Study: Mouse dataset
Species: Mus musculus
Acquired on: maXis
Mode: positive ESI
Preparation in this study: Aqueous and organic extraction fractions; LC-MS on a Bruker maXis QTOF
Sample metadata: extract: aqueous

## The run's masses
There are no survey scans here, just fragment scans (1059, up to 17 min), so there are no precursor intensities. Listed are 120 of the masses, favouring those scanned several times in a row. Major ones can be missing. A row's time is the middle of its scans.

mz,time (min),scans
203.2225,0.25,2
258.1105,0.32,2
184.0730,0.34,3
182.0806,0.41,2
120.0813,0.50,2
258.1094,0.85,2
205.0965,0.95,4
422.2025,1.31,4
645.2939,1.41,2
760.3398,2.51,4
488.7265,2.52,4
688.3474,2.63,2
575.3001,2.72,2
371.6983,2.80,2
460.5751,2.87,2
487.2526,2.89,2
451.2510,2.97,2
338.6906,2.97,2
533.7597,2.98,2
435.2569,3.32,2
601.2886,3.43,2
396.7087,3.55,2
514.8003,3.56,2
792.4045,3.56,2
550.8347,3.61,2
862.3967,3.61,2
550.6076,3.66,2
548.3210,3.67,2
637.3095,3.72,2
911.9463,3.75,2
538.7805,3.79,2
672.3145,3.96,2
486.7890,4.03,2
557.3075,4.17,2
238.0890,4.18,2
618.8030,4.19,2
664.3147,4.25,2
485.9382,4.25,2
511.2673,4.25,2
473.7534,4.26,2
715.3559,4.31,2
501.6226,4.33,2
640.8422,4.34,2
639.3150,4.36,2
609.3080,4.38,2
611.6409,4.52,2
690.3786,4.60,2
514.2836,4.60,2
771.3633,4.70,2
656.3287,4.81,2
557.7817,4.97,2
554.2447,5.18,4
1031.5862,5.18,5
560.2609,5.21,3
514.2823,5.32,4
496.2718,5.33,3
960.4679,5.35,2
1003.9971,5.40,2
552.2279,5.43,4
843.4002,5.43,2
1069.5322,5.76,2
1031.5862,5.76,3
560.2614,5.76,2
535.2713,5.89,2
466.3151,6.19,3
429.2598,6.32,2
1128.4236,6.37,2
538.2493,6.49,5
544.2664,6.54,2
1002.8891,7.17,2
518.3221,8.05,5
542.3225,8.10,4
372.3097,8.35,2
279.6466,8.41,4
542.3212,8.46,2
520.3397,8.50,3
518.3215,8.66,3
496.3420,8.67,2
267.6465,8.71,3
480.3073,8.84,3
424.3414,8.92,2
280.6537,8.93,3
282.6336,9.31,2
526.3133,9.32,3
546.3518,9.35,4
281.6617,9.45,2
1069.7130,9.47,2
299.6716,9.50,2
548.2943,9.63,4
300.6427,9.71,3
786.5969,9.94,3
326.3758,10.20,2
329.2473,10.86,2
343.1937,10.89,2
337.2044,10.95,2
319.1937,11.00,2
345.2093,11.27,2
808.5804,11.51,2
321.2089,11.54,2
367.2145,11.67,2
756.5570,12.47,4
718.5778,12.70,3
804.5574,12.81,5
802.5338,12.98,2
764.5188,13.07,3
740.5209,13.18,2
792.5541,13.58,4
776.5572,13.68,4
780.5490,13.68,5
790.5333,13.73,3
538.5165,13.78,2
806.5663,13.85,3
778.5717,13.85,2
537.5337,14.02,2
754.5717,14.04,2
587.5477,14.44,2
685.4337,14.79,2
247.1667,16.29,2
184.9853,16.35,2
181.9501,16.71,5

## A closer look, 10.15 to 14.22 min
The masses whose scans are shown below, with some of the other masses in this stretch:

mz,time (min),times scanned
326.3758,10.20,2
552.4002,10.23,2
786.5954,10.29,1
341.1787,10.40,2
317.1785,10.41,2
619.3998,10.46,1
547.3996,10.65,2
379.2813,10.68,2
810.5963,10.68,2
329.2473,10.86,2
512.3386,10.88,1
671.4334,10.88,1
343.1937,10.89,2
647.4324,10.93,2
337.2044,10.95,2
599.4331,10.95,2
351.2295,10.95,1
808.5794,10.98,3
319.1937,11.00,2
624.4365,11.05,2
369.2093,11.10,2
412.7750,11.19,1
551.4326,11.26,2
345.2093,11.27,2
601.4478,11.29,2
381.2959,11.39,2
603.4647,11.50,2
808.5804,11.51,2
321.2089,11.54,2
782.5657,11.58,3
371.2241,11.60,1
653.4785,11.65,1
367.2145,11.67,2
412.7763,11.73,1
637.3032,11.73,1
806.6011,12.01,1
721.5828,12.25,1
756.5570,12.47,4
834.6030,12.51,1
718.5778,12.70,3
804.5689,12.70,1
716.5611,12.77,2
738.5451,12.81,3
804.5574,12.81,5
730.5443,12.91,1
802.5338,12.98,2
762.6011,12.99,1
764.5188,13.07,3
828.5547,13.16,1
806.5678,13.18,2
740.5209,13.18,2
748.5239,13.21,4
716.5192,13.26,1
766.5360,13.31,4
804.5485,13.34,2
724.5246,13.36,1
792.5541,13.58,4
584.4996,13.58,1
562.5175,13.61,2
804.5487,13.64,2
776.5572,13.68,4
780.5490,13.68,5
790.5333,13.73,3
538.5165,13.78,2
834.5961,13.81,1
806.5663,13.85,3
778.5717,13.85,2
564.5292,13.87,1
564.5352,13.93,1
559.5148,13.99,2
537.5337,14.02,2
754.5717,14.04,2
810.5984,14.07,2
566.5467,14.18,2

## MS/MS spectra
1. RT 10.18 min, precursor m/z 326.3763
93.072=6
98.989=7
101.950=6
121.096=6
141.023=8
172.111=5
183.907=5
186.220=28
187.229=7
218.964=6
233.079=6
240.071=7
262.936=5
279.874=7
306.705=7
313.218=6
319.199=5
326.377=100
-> Tentative composition C22H48N+.

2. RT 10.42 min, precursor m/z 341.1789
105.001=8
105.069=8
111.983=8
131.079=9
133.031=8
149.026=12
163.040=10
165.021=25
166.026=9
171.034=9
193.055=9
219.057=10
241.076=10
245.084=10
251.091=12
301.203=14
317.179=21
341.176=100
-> Small ions: 105.069 C8H9+.

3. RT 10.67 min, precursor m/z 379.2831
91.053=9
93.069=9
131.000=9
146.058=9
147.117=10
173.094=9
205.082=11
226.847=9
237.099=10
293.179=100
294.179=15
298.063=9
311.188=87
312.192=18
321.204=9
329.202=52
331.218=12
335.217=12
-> Tentative composition C24H35N4+. Much of the strong signal is not assigned to this ion.

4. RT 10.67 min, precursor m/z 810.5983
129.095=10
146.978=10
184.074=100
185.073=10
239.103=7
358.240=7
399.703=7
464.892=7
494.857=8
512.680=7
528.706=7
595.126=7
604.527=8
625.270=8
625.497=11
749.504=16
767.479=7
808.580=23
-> Likely formula C46H84NO8P ([M+H]+, ion C46H85NO8P+). (p = 0.76). Class: Glycerophospholipids.
Peak formulas, by exact mass: 239.103 C9H20O5P+ | 604.527 C38H70NO4+

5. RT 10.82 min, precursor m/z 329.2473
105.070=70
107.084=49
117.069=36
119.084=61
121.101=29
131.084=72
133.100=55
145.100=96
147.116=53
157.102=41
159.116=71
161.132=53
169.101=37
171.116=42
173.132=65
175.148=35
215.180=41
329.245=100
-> C22H32O2, [M+H]+: FA 22:6 or an isomer (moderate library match).
Peak formulas, by exact mass: 105.070 C8H9+ | 107.084 C8H11+ | 117.069 C9H9+ | 119.084 C9H11+ | 121.101 C9H13+ | 131.084 C10H11+ (C12H22O2 lost) | 133.100 C10H13+ (C12H20O2 lost) | 145.100 C11H13+ (C11H20O2 lost) | 147.116 C11H15+ (C11H18O2 lost) | 159.116 C12H15+ (C10H18O2 lost) | 161.132 C12H17+ (C10H16O2 lost) | 169.101 C13H13+ (C9H20O2 lost) | 171.116 C13H15+ (C9H18O2 lost) | 173.132 C13H17+ (C9H16O2 lost) | 175.148 C13H19+ (C9H14O2 lost) | 215.180 C16H23+ (C6H10O2 lost) | 329.245 C22H33O2+ (precursor)

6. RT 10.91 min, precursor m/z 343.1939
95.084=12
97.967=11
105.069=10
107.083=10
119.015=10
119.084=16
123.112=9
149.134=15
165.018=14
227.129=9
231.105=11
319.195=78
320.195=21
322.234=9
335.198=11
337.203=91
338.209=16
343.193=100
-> Unknown.

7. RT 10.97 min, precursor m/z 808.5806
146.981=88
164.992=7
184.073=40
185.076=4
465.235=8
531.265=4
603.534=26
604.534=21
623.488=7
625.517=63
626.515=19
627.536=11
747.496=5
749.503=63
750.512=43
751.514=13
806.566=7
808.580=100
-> Composition C44H84NNaO8P+; not identified further. (p = 0.95).
Peak formulas, by exact mass: 146.981 C2H5NaO4P+ | 164.992 C2H7NaO5P+ | 465.235 C23H39NaO6P+ | 627.536 C41H71O4+ | 749.503 C41H75NaO8P+ (C3H9N lost) | 750.512 C41H76NaO8P+• | 808.580 C44H84NNaO8P+ (precursor)

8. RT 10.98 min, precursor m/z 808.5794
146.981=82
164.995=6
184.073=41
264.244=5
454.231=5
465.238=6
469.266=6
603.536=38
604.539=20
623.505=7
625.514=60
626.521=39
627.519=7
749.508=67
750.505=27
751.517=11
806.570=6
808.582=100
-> Composition C44H84NNaO8P+; not identified further. (p = 0.95).
Peak formulas, by exact mass: 146.981 C2H5NaO4P+ | 454.231 C21H38NNaO6P+ | 465.238 C23H39NaO6P+ | 749.508 C41H75NaO8P+ (C3H9N lost) | 750.505 C40H74NNaO8P+ (C4H10 lost) | 751.517 C41H77NaO8P+ (C3H7N lost) | 808.582 C44H84NNaO8P+ (precursor)

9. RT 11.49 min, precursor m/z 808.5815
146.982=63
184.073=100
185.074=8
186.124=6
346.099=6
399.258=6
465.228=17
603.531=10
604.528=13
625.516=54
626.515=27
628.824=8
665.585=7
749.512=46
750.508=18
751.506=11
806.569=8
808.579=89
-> Tentative composition C44H84NNaO8P+. A better scan would help confirm this. (p = 0.81).
Peak formulas, by exact mass: 146.982 C4H4O4P+ | 186.124 C11H17NNa+ | 750.508 C41H76NaO8P+• | 751.506 C40H75NNaO8P+• | 808.579 C44H84NNaO8P+ (precursor)

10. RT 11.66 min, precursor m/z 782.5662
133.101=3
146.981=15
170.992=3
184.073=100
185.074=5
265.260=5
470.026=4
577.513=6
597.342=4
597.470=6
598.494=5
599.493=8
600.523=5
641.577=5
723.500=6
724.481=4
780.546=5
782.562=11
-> A weak lead: PC 36:4, C44H80NO8P, [M+H]+. (p = 0.66).
Peak formulas, by exact mass: 184.073 C5H15NO4P+ | 577.513 C37H69O4+ | 782.562 C44H81NO8P+ (precursor)

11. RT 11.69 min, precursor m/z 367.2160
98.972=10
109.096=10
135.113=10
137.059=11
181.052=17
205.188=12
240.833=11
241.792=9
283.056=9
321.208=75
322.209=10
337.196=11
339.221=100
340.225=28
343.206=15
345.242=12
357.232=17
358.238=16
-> Neutral losses: CO to 339.221, CH2O2 to 321.208.

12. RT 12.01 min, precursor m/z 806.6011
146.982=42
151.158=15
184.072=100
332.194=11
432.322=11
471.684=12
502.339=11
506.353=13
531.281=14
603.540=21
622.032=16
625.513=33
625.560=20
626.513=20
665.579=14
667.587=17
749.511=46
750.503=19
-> Neutral losses: C2H8NO4P to 665.579.

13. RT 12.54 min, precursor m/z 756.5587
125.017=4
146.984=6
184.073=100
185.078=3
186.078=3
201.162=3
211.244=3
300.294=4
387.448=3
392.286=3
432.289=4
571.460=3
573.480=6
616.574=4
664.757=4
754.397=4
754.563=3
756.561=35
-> Probably PC 34:3, C42H78NO8P, as [M+H]+. A better scan would help confirm this. (p = 0.70).
Peak formulas, by exact mass: 146.984 C4H4O4P+ | 184.073 C5H15NO4P+

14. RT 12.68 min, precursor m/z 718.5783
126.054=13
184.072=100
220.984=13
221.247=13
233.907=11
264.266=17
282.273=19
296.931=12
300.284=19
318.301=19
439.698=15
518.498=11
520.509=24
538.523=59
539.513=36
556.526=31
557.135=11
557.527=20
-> Neutral losses: C6H10O5 to 556.526.

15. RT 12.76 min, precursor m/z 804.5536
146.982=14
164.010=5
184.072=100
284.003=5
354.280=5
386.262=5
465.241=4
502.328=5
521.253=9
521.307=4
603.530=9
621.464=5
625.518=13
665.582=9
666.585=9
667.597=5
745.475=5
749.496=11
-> Lipid PC 38:7 (C46H78NO8P, [M+H]+); chains and positions are not fixed. (p = 0.90).
Peak formulas, by exact mass: 164.010 C4H7NO4P+ | 184.072 C5H15NO4P+ | 354.280 C24H36NO+ | 386.262 C17H41NO6P+ | 502.328 C26H49NO6P+ | 603.530 C39H71O4+ | 665.582 C45H77O3+ (CH2NO5P lost) | 667.597 C45H79O3+ (CNO5P lost) | 745.475 C43H70O8P+ (C3H9N lost) | 749.496 C42H72NO8P+•

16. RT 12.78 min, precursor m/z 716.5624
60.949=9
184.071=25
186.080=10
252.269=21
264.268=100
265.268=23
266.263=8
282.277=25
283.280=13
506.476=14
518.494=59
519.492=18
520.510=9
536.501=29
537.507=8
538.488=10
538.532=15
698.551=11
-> Likely formula C40H77NO9 ([M+H]+, ion C40H78NO9+). (p = 0.78).
Peak formulas, by exact mass: 252.269 C17H34N+ | 264.268 C18H34N+ | 282.277 C18H36NO+ | 518.494 C34H64NO2+ (C6H14O7 lost) | 519.492 C38H63+ | 520.510 C34H66NO2+ (C6H12O7 lost) | 536.501 C34H66NO3+ (C6H12O6 lost) | 538.532 C38H68N+ | 698.551 C40H76NO8+ (H2O lost)

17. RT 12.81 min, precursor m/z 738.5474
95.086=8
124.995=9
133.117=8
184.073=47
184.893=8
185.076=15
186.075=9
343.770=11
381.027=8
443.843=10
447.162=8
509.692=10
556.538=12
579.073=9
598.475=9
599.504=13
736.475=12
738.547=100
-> Elutes with scan 16, and the two masses fit one molecule, C40H77NO9, as [M+H]+ there and [M+Na]+ here. Going by this scan only: Small ions: 95.086 C7H11+.

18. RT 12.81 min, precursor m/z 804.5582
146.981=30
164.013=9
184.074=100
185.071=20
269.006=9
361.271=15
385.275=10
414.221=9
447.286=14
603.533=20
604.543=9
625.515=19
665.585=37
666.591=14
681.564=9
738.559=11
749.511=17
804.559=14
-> Likely formula C46H78NO8P ([M+H]+, ion C46H79NO8P+). A better scan would help confirm this. (p = 0.70).
Peak formulas, by exact mass: 361.271 C23H37O3+ | 447.286 C23H44O6P+ | 603.533 C39H71O4+ | 665.585 C45H77O3+ (CH2NO5P lost) | 666.591 C45H78O3+• | 749.511 C43H74O8P+ (C3H5N lost)

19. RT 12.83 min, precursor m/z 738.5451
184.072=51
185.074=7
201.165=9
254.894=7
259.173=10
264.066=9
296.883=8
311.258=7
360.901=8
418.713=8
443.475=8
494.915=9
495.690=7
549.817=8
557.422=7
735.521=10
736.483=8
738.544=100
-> Elutes with scan 16, and together they fit one molecule, C40H77NO9, as [M+H]+ there and [M+Na]+ here. From this scan alone: Lipid: PC O-34:5 (C42H76NO7P, [M+H]+). Only the total of carbons and double bonds is known.
Peak formulas, by exact mass: 184.072 C5H15NO4P+ | 311.258 C19H35O3+ | 738.544 C42H77NO7P+ (precursor)

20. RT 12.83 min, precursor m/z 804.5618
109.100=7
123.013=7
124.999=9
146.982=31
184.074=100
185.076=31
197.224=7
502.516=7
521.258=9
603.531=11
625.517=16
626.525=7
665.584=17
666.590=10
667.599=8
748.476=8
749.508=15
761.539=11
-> Small ions: 109.100 C8H13+.

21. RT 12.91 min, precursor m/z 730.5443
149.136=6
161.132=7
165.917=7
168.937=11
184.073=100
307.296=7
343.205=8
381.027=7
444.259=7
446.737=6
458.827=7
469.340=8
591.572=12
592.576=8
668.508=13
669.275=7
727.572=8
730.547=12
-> Small ions: 161.132 C12H17+. Ranked ion formulas (unconfirmed): C40H76NO10+, score 0.17.

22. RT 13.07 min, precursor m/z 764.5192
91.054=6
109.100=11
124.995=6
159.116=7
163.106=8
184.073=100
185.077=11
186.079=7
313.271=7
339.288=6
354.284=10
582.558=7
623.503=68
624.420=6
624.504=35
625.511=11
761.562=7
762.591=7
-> Composition C43H75NO8P+; not identified further. (p = 0.97).
Peak formulas, by exact mass: 91.054 C7H7+ | 109.100 C8H13+ | 159.116 C12H15+ | 184.073 C5H15NO4P+ | 313.271 C19H37O3+ | 339.288 C21H39O3+ | 582.558 C40H72NO+ (C3H3O7P lost) | 623.503 C41H67O4+ (C2H8NO4P lost)

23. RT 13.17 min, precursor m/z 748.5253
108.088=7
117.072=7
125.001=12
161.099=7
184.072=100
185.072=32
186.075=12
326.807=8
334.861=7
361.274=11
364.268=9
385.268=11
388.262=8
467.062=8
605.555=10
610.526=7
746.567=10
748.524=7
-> Tentative composition C43H75NO7P+. (p = 0.76).
Peak formulas, by exact mass: 184.072 C5H15NO4P+ | 385.268 C18H42O6P+ | 388.262 C27H34NO+ | 748.524 C43H75NO7P+ (precursor)

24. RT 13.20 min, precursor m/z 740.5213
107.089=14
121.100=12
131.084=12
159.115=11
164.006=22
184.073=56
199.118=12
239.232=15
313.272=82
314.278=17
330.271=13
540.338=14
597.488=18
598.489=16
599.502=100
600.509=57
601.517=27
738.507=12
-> Composition C41H75NO8P+; not identified further. (p = 0.99).
Peak formulas, by exact mass: 121.100 C9H13+ | 131.084 C10H11+ | 159.115 C12H15+ | 184.073 C5H15NO4P+ | 313.272 C19H37O3+ | 540.338 C29H51NO6P+ | 597.488 C39H65O4+ | 598.489 C35H69NO4P+ (C6H6O4 lost) | 599.502 C39H67O4+ (C2H8NO4P lost) | 600.509 C35H71NO4P+ (C6H4O4 lost) | 601.517 C39H69O4+ (C2H6NO4P lost)

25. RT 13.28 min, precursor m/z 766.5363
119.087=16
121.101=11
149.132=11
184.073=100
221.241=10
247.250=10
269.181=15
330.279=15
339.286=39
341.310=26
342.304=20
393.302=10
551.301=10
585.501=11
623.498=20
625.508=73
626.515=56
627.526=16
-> Composition C43H77NO8P+; not identified further. (p = 0.98). Class: Glycerophospholipids.
Peak formulas, by exact mass: 121.101 C9H13+ | 149.132 C11H17+ | 184.073 C5H15NO4P+ | 330.279 C22H36NO+ | 339.286 C21H39O3+ | 393.302 C27H39NO+•

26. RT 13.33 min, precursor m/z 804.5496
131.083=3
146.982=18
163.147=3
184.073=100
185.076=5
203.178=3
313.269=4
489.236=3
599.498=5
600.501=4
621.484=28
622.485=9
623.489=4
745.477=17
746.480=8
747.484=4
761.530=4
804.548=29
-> Composition C44H80NNaO8P+; not identified further. (p = 0.98).
Peak formulas, by exact mass: 146.982 C2H5NaO4P+ | 745.477 C41H71NaO8P+ (C3H9N lost) | 804.548 C44H80NNaO8P+ (precursor)

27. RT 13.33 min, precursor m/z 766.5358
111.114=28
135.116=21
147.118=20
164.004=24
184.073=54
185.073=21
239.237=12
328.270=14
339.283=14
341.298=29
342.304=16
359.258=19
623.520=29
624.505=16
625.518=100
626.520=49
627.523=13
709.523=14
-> Composition C43H77NO8P+; not identified further. (p = 0.98).
Peak formulas, by exact mass: 135.116 C10H15+ | 239.237 C16H31O+ | 359.258 C23H35O3+ | 625.518 C41H69O4+ (C2H8NO4P lost)

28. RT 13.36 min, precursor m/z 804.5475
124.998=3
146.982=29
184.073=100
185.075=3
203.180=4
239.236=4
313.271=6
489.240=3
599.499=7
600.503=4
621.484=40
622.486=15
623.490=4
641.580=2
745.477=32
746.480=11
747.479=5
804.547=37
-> Composition C44H80NNaO8P+; not identified further. (p = 0.98). Class: Glycerophospholipids.
Peak formulas, by exact mass: 146.982 C2H5NaO4P+ | 313.271 C19H37O3+ | 745.477 C41H71NaO8P+ (C3H9N lost) | 804.547 C44H80NNaO8P+ (precursor)

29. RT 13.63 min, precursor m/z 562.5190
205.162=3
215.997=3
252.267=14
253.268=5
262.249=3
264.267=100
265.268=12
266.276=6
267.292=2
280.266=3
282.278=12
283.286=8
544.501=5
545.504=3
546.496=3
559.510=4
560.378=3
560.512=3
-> ceramide; Cer 18:1;O2/18:2; C36H67NO3; [M+H]+. Double-bond positions are not determined.
Peak formulas, by exact mass: 252.267 C17H34N+ | 264.267 C18H34N+ | 282.278 C18H36NO+

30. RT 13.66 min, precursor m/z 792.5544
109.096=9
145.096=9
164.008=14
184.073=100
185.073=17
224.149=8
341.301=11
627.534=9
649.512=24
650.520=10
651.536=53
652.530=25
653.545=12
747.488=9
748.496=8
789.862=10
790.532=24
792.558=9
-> Composition C45H79NO8P+; not identified further. (p = 0.98).
Peak formulas, by exact mass: 184.073 C5H15NO4P+ | 224.149 C9H22NO5+ | 341.301 C21H41O3+ | 651.536 C43H71O4+ (C2H8NO4P lost) | 652.530 C42H70NO4+ (C3H9O4P lost) | 653.545 C43H73O4+ (C2H6NO4P lost) | 747.488 C43H72O8P+ (C2H7N lost) | 792.558 C45H79NO8P+ (precursor)

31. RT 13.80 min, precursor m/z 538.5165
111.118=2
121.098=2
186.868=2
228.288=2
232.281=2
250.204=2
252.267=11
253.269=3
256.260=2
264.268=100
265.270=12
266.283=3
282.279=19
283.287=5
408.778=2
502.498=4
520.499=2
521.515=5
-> Lipid: Cer 18:1;O2/16:0 (C34H67NO3, [M+H]+).
Peak formulas, by exact mass: 252.267 C17H34N+ | 264.268 C18H34N+ | 282.279 C18H36NO+

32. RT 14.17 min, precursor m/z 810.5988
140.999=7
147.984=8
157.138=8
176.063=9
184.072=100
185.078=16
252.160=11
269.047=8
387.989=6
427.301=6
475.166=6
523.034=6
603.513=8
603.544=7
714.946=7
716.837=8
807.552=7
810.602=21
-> Fragments are those of a phosphatidylcholine. Mass fits PC 38:4, C46H84NO8P, as [M+H]+.
Peak formulas, by exact mass: 184.072 C5H15NO4P+ | 252.160 C14H22NO3+ | 810.602 C46H85NO8P+ (precursor)

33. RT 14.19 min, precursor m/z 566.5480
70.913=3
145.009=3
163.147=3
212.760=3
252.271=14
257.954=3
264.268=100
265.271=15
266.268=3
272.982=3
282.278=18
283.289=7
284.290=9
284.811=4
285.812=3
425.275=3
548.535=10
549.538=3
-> Level 3: Cer 18:1;O2/18:0 | C36H71NO3 | [M+H]+.
Peak formulas, by exact mass: 264.268 C18H34N+ | 282.278 C18H36NO+ | 548.535 C36H70NO2+ (H2O lost)

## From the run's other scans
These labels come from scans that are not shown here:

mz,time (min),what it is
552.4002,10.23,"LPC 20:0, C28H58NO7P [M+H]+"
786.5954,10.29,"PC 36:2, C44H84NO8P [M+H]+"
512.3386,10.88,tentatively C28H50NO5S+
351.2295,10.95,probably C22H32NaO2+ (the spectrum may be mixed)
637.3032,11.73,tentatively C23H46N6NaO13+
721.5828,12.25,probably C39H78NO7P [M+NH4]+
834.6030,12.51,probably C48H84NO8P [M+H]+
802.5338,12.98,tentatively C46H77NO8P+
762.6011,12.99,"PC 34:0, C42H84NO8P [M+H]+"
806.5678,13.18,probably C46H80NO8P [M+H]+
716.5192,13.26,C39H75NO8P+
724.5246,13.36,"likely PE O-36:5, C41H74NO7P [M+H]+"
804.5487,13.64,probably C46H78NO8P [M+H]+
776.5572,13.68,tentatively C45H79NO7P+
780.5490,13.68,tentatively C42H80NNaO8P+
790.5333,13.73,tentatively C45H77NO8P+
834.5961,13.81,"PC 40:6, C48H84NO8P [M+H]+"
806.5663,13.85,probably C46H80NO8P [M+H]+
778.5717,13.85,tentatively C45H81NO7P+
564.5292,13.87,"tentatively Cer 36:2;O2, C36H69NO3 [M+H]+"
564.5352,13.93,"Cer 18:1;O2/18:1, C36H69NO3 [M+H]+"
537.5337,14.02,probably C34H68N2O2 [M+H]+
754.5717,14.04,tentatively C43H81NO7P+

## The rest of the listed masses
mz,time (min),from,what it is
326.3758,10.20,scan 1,tentatively C22H48N+
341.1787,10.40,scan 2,unknown
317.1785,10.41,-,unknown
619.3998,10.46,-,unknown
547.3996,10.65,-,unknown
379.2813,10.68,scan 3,tentatively C24H35N4+ (the spectrum may be mixed)
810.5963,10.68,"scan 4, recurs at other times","probably C46H84NO8P [M+H]+ (perhaps background, or a peak's tail)"
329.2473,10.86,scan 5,"tentatively FA 22:6 or an isomer, C22H32O2 [M+H]+"
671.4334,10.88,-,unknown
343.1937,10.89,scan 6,unknown
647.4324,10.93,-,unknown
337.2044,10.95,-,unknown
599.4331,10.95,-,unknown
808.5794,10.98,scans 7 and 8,C44H84NNaO8P+
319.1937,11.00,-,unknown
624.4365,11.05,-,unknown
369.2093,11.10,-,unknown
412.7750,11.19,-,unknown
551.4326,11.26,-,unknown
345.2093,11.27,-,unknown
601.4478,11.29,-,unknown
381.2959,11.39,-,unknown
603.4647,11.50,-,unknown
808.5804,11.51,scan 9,tentatively C44H84NNaO8P+
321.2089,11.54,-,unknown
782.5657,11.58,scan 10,"tentatively PC 36:4, C44H80NO8P [M+H]+"
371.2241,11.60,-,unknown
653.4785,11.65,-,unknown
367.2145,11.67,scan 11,unknown
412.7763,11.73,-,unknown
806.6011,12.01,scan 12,unknown
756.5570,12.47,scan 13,"likely PC 34:3, C42H78NO8P [M+H]+"
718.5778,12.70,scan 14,unknown
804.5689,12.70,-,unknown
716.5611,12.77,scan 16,probably C40H77NO9 [M+H]+
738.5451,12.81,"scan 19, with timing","PC O-34:5, C42H76NO7P [M+H]+, though it may just be [M+Na]+ of the molecule that gives 716.5611 (C40H77NO9)"
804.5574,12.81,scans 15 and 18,"PC 38:7, C46H78NO8P [M+H]+"
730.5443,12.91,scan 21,unknown
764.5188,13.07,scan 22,C43H75NO8P+
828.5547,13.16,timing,probably [M+Na]+ of the molecule that gives 806.5678 (C46H80NO8P)
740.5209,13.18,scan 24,C41H75NO8P+
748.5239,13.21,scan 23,tentatively C43H75NO7P+
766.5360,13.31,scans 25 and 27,C43H77NO8P+
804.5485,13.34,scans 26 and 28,C44H80NNaO8P+
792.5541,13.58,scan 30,C45H79NO8P+
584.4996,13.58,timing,probably [M+Na]+ of the molecule that gives 562.5175 (Cer 18:1;O2/18:2)
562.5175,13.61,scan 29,"Cer 18:1;O2/18:2, C36H67NO3 [M+H]+"
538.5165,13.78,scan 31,"Cer 18:1;O2/16:0, C34H67NO3 [M+H]+"
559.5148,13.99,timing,probably [M+Na]+ of the molecule that gives 537.5337 (C34H68N2O2)
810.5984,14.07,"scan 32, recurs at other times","PC 38:4, C46H84NO8P [M+H]+ (perhaps background, or a peak's tail)"
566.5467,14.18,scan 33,"Cer 18:1;O2/18:0, C36H71NO3 [M+H]+"

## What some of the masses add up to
- At 13.18 min, 2 masses probably come from one molecule, C46H80NO8P: 806.5678 [M+H]+ and 828.5547 [M+Na]+.
- At 13.61 min, 2 masses probably come from one molecule, Cer 18:1;O2/18:2 (C36H67NO3): 562.5175 [M+H]+ and 584.4996 [M+Na]+.
- At 14.02 min, 2 masses probably come from one molecule, C34H68N2O2: 537.5337 [M+H]+ and 559.5148 [M+Na]+.